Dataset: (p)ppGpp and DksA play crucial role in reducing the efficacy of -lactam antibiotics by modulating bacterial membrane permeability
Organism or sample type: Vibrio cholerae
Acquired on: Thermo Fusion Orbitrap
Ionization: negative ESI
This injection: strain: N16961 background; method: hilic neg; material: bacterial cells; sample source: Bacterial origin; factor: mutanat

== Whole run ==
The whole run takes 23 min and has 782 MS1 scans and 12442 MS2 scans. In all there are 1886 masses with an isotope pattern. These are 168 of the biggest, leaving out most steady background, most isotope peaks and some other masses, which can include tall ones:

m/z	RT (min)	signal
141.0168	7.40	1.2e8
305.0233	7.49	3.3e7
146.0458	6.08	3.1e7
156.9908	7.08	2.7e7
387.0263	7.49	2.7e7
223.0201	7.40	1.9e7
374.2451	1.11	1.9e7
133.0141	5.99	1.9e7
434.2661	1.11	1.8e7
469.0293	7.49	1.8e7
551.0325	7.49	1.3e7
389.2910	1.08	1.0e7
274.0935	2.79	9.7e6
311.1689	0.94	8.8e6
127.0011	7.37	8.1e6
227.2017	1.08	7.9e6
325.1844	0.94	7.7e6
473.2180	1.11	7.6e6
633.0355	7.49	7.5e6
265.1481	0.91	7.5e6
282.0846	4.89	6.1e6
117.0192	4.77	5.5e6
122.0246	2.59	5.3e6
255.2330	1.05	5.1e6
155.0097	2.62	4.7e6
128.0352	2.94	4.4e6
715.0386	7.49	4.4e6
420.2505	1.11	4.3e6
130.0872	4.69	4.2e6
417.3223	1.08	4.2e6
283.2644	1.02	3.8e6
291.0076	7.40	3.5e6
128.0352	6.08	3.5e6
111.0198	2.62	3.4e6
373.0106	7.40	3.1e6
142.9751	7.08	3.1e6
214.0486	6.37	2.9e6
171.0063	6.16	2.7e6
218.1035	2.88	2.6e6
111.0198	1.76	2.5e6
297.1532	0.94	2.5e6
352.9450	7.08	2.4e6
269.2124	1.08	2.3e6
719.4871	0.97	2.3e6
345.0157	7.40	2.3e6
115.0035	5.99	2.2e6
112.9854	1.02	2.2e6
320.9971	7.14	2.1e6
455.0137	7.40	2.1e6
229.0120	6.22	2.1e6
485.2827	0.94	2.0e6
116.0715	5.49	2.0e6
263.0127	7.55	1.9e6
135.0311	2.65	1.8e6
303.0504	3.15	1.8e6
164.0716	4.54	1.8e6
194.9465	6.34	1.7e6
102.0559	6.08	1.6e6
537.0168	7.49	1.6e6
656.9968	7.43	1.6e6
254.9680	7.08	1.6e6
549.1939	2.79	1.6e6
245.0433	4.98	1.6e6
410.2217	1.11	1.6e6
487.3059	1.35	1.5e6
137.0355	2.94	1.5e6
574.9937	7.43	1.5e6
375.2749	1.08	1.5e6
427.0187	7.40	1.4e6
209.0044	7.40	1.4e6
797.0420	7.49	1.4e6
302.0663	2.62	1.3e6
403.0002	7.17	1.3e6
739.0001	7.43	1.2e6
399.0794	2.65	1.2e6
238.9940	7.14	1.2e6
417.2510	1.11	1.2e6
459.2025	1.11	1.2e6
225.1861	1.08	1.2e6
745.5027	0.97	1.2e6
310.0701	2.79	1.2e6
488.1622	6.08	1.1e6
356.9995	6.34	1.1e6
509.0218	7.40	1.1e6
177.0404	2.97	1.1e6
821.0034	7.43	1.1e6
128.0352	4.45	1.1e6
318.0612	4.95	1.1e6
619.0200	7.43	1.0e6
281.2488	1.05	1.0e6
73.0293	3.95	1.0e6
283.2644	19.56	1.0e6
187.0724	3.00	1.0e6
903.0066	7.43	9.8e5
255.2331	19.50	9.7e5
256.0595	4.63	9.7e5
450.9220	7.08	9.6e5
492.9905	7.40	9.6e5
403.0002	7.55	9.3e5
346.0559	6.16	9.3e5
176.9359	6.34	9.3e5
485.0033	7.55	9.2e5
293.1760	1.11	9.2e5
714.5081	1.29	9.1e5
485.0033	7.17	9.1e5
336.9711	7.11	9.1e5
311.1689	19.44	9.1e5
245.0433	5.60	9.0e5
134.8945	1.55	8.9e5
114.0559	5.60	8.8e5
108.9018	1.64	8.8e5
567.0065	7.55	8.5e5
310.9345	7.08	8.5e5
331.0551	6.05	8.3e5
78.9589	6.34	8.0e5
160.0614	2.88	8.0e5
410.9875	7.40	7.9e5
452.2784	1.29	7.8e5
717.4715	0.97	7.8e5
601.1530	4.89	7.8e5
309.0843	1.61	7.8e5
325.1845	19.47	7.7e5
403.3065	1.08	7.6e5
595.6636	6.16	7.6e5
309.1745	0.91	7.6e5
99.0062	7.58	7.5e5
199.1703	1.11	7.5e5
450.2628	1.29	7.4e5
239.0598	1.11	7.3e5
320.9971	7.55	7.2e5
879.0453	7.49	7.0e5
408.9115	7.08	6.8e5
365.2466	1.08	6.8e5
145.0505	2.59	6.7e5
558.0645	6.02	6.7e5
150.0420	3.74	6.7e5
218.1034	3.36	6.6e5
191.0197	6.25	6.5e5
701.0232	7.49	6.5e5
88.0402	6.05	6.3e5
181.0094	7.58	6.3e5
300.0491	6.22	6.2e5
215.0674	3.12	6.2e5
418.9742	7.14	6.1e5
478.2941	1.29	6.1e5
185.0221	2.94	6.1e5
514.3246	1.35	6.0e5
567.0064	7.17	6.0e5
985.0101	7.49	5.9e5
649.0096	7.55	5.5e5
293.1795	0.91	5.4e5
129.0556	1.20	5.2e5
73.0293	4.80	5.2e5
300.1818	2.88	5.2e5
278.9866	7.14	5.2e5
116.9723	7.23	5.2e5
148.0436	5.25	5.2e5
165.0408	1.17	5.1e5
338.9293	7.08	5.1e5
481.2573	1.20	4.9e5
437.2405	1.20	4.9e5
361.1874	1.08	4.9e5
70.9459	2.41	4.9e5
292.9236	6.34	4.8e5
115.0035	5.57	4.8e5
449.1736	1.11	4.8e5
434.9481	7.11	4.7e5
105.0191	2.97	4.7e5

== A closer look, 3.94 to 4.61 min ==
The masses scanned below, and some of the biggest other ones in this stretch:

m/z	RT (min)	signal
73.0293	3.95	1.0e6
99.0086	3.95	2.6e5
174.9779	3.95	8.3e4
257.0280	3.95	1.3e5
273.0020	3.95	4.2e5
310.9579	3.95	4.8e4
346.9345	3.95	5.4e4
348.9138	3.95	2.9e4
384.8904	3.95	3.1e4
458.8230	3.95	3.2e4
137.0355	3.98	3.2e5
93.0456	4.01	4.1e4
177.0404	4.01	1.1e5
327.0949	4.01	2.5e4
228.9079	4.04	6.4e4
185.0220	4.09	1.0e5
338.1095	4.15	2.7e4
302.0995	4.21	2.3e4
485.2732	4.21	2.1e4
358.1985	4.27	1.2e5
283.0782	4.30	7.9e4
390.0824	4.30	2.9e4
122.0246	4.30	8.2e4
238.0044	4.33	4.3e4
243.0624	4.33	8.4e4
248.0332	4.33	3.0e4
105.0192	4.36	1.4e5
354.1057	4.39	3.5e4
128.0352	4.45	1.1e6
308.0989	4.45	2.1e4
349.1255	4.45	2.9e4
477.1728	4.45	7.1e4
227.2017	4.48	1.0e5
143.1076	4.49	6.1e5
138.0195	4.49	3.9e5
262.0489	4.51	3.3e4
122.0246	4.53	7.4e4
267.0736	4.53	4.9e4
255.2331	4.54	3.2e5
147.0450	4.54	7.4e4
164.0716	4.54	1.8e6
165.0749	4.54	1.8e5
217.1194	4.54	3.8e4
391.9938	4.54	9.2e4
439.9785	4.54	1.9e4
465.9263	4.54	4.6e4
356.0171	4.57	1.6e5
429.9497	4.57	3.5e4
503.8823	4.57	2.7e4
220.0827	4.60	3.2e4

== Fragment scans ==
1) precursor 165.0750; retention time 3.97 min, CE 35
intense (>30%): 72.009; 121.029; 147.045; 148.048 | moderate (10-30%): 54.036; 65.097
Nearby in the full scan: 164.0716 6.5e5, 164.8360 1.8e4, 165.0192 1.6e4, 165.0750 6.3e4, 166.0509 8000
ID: Ion C9H10NO2-, likely [M-H]- of C9H11NO2; structure open. The selected precursor is its M+1 isotope peak. Estimated probability 0.89.

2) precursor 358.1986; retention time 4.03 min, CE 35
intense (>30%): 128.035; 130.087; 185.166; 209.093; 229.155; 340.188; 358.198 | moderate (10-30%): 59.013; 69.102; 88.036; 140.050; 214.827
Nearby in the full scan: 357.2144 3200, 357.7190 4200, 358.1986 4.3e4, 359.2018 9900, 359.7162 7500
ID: Ion C16H28N3O6-, likely [M-H]- of C16H29N3O6; structure open. Estimated probability 0.92. Class: Carboxylic acids and derivatives.
Peaks: 358.198: precursor | 340.188: C16H26N3O5- | 229.155: C11H21N2O3- | 209.093: C10H13N2O3- | 185.166: C10H21N2O- | 140.050: C10H6N- | 130.087: C6H12NO2- | 128.035: C5H6NO3- | 59.013: C2H3O2-
Chance of each structure for C16H29N3O6 [M-H]-: Glu-Val-Ile, CCC(C)C(NC(=O)C(NC(=O)C(N)CCC(=O)O)C(C)C)C(=O)O: 0.10 | Glu-Val-Leu, CC(C)CC(NC(=O)C(NC(=O)C(N)CCC(=O)O)C(C)C)C(=O)O: 0.10 | none of these: 0.80

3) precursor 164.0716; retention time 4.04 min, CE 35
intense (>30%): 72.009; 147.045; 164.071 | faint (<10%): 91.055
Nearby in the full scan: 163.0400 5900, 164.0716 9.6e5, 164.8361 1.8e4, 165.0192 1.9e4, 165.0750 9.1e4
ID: Best structure, with high confidence: Phenylalanine, NC(Cc1ccccc1)C(=O)O (C9H11NO2, [M-H]-). Estimated probability 0.97. Class: Carboxylic acids and derivatives.
Peaks: 164.071: precursor | 147.045: C9H7O2- | 91.055: C7H7- | 72.009: C2H2NO2-
Chance of each structure for C9H11NO2 [M-H]-: Phenylalanine, NC(Cc1ccccc1)C(=O)O: 0.97 | none of these: 0.03

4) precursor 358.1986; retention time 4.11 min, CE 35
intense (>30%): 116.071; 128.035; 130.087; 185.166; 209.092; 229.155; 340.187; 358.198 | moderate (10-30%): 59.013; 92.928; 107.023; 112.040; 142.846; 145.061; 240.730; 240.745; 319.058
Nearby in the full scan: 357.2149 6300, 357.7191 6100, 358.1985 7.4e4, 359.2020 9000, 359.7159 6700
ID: Ion C16H28N3O6-, likely [M-H]- of C16H29N3O6; structure open. Estimated probability 0.94. Class: Carboxylic acids and derivatives.
Peaks: 358.198: precursor | 340.187: C16H26N3O5- | 229.155: C11H21N2O3- | 209.092: C10H13N2O3- | 185.166: C10H21N2O- | 145.061: C5H9N2O3- | 130.087: C6H12NO2- | 128.035: C5H6NO3- | 116.071: C5H10NO2- | 112.040: C5H6NO2- | 59.013: C2H3O2-
Chance of each structure for C16H29N3O6 [M-H]-: Glu-Val-Ile, CCC(C)C(NC(=O)C(NC(=O)C(N)CCC(=O)O)C(C)C)C(=O)O: 0.10 | Glu-Val-Leu, CC(C)CC(NC(=O)C(NC(=O)C(N)CCC(=O)O)C(C)C)C(=O)O: 0.10 | none of these: 0.80

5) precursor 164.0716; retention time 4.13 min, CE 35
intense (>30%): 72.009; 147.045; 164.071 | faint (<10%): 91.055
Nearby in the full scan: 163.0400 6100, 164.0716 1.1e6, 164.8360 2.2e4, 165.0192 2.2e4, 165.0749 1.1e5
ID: Best structure, with high confidence: Phenylalanine, NC(Cc1ccccc1)C(=O)O (C9H11NO2, [M-H]-). Estimated probability 0.97. Class: Carboxylic acids and derivatives.
Peaks: 164.071: precursor | 147.045: C9H7O2- | 91.055: C7H7- | 72.009: C2H2NO2-
Chance of each structure for C9H11NO2 [M-H]-: Phenylalanine, NC(Cc1ccccc1)C(=O)O: 0.97 | none of these: 0.03

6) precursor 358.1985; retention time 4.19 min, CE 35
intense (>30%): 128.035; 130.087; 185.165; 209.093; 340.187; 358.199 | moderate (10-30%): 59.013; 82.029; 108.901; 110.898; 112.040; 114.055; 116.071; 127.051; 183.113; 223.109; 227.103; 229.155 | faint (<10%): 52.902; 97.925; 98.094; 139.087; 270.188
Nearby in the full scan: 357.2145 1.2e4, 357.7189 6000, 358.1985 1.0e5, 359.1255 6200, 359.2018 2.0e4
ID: Ion C16H28N3O6-, likely [M-H]- of C16H29N3O6; structure open. Estimated probability 0.97. Class: Carboxylic acids and derivatives.
Peaks: 358.199: precursor | 340.187: C16H26N3O5- | 229.155: C11H21N2O3- | 227.103: C10H15N2O4- | 209.093: C10H13N2O3- | 185.165: C10H21N2O- | 183.113: C9H15N2O2- | 139.087: C7H11N2O- | 130.087: C6H12NO2- | 128.035: C5H6NO3- | 127.051: C5H7N2O2- | 116.071: C5H10NO2- | 114.055: C5H8NO2- | 112.040: C5H6NO2- | 82.029: C4H4NO- | 59.013: C2H3O2-
Chance of each structure for C16H29N3O6 [M-H]-: Glu-Val-Ile, CCC(C)C(NC(=O)C(NC(=O)C(N)CCC(=O)O)C(C)C)C(=O)O: 0.10 | Glu-Val-Leu, CC(C)CC(NC(=O)C(NC(=O)C(N)CCC(=O)O)C(C)C)C(=O)O: 0.10 | none of these: 0.80

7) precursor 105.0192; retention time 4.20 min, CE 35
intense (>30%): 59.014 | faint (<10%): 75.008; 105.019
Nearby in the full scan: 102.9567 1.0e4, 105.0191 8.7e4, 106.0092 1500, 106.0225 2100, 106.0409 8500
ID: Composition C3H5O4-; not identified further. Estimated probability 1.00.
Peaks: 105.019: precursor | 75.008: C2H3O3- | 59.014: C2H3O2-

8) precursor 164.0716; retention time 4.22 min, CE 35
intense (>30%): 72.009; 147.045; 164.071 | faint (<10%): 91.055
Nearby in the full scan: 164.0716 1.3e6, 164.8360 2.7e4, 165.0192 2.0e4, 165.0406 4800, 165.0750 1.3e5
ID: Best structure, with high confidence: Phenylalanine, NC(Cc1ccccc1)C(=O)O (C9H11NO2, [M-H]-). Estimated probability 0.97. Class: Carboxylic acids and derivatives.
Peaks: 164.071: precursor | 147.045: C9H7O2- | 91.055: C7H7- | 72.009: C2H2NO2-
Chance of each structure for C9H11NO2 [M-H]-: Phenylalanine, NC(Cc1ccccc1)C(=O)O: 0.97 | none of these: 0.03

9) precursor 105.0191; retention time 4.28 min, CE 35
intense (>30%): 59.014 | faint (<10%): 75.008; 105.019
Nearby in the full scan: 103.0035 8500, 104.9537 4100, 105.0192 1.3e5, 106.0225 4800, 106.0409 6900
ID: Composition C3H5O4-; not identified further. Estimated probability 1.00.
Peaks: 105.019: precursor | 75.008: C2H3O3- | 59.014: C2H3O2-

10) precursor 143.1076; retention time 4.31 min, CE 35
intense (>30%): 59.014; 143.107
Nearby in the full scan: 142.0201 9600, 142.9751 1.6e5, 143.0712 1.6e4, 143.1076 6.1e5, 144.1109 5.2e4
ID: Ion C8H15O2-, likely [M-H]- of C8H16O2; structure open. A better scan would help confirm this. Estimated probability 0.76.
Peaks: 143.107: precursor | 59.014: C2H3O2-
Chance of each structure for C8H16O2 [M-H]-: Hexyl acetate, CCCCCCOC(C)=O: 0.22 | none of these: 0.78

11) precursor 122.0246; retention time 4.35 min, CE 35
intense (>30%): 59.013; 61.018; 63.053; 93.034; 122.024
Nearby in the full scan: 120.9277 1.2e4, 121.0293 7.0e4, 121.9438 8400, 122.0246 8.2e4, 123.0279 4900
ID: Composition C6H4NO2-; not identified further. A better scan would help confirm this.

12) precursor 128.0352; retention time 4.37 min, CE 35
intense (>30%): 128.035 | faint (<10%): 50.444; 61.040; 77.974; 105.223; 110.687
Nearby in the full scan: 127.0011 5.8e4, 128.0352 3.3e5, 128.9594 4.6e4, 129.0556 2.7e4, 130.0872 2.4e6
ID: Composition C5H6NO3-; not identified further. A better scan would help confirm this.

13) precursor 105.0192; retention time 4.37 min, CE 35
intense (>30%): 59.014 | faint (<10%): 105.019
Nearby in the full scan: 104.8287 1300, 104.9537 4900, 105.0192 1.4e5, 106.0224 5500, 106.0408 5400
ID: Composition C3H5O4-; not identified further. Estimated probability 1.00.
Peaks: 105.019: precursor | 59.014: C2H3O2-

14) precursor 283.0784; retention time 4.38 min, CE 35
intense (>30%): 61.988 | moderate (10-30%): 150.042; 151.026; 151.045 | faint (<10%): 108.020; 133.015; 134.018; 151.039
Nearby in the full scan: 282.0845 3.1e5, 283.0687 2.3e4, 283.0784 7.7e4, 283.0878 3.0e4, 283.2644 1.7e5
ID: Best ion formula, uncertain: C8H15N2O9-. A better scan would help confirm this. Estimated probability 0.71. The spectrum may be mixed.

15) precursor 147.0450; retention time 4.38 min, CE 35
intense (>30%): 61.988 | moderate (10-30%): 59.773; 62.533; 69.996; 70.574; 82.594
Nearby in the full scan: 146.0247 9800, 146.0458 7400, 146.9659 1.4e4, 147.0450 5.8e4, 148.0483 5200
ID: This mass peaks at the same time as that of scan 3, whose fragments include this mass, so it may be a piece formed before the scan. From this scan alone: Best ion formula, uncertain: C9H7O2-. A better scan would help confirm this. Much of the strong signal is not assigned to this ion.

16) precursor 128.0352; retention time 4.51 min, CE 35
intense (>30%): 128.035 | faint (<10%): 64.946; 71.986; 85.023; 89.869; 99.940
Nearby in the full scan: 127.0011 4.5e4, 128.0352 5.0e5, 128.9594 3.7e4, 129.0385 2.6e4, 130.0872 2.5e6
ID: Composition C5H6NO3-; not identified further. A better scan would help confirm this.

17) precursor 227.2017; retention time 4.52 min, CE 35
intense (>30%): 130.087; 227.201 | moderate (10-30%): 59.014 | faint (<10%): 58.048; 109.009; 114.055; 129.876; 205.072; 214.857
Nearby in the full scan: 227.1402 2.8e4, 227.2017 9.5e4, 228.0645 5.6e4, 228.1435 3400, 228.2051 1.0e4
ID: Ion C14H27O2-, likely [M-H]- of C14H28O2; structure open.

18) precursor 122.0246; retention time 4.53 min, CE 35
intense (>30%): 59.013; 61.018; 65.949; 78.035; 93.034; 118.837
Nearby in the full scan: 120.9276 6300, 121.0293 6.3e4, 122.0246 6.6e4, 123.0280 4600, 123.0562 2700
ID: Ion C6H4NO2-, likely [M-H]- of C6H5NO2; structure open.

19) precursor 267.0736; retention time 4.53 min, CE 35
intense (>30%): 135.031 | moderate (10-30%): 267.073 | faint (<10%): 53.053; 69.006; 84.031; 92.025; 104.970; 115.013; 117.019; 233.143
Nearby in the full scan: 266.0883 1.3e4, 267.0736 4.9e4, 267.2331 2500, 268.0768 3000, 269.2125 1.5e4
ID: Tentatively Inosine, O=c1nc[nH]c2c1ncn2C1OC(CO)C(O)C1O or a related isomer (C10H12N4O5, [M-H]-). Estimated probability 0.59.
Peaks: 267.073: precursor | 135.031: C5H3N4O- | 117.019: C4H5O4- | 92.025: C4H2N3-
Chance of each structure for C10H12N4O5 [M-H]-: Inosine, O=c1nc[nH]c2c1ncn2C1OC(CO)C(O)C1O: 0.35 | Allopurinol riboside, OCC1OC(n2ncc3c(O)ncnc32)C(O)C1O: 0.07 | 2-(hydroxymethyl)-5-(7H-purin-6-yloxy)oxolane-3,4-diol, OCC1OC(Oc2ncnc3nc[nH]c23)C(O)C1O: 0.04 | none of these: 0.54

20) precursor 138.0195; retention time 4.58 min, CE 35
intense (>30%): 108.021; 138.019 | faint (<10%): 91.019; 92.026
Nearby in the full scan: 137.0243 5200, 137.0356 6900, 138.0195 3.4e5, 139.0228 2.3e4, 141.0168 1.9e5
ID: Ion C6H4NO3-, likely [M-H]- of C6H5NO3; structure open.

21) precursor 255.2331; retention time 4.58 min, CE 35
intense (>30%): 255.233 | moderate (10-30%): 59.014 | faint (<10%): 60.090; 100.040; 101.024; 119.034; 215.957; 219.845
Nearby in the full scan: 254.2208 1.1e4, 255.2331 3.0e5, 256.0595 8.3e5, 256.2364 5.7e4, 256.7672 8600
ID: Ion C16H31O2-, likely [M-H]- of C16H32O2; structure open. Estimated probability 0.78.
Peaks: 255.233: precursor | 59.014: C2H3O2-

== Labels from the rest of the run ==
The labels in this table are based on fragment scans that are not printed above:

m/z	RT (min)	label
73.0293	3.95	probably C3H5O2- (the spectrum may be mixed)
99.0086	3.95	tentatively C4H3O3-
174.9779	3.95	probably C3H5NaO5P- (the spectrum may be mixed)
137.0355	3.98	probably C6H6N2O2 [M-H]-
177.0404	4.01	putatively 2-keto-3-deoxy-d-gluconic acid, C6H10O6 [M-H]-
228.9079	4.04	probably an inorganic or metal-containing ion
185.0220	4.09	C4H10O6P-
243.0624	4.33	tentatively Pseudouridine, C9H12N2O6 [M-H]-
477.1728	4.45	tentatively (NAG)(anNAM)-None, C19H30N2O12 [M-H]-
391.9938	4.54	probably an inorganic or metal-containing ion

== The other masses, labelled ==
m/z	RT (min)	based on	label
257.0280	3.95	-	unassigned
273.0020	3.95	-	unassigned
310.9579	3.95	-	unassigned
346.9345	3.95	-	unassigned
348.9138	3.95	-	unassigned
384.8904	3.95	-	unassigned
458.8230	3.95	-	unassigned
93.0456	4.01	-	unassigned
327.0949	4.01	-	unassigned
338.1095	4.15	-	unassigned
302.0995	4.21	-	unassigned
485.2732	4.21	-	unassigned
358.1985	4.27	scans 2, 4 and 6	probably C16H29N3O6 [M-H]-
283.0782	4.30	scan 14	tentatively C8H15N2O9- (the spectrum may be mixed)
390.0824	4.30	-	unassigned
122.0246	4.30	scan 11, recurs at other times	probably C6H4NO2- (perhaps background, or a peak's tail)
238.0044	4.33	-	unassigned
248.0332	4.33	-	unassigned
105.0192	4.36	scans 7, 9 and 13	C3H5O4-
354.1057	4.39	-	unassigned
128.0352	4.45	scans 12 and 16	probably C5H6NO3-
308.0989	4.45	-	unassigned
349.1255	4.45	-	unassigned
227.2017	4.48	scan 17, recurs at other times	probably C14H28O2 [M-H]- (perhaps background, or a peak's tail)
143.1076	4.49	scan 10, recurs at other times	probably C8H16O2 [M-H]- (perhaps background, or a peak's tail)
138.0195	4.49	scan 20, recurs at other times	probably C6H5NO3 [M-H]- (perhaps background, or a peak's tail)
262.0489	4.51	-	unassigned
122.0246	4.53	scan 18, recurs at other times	probably C6H5NO2 [M-H]- (perhaps background, or a peak's tail)
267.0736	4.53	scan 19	tentatively Inosine or an isomer, C10H12N4O5 [M-H]-
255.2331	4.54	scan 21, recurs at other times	probably C16H32O2 [M-H]- (perhaps background, or a peak's tail)
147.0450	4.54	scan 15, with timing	C9H7O2-, probably an in-source fragment of the molecule that gives 164.0716 (Phenylalanine)
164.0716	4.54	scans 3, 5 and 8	Phenylalanine, C9H11NO2 [M-H]-
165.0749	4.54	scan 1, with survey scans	probably an isotope peak of 164.0716
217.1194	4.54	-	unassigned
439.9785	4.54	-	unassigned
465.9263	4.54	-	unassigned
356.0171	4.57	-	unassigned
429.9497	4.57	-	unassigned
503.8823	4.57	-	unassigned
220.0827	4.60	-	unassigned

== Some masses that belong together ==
- At 4.54 min, 2 masses probably come from one molecule, Phenylalanine (C9H11NO2): 164.0716 [M-H]- and 147.0450 fragment.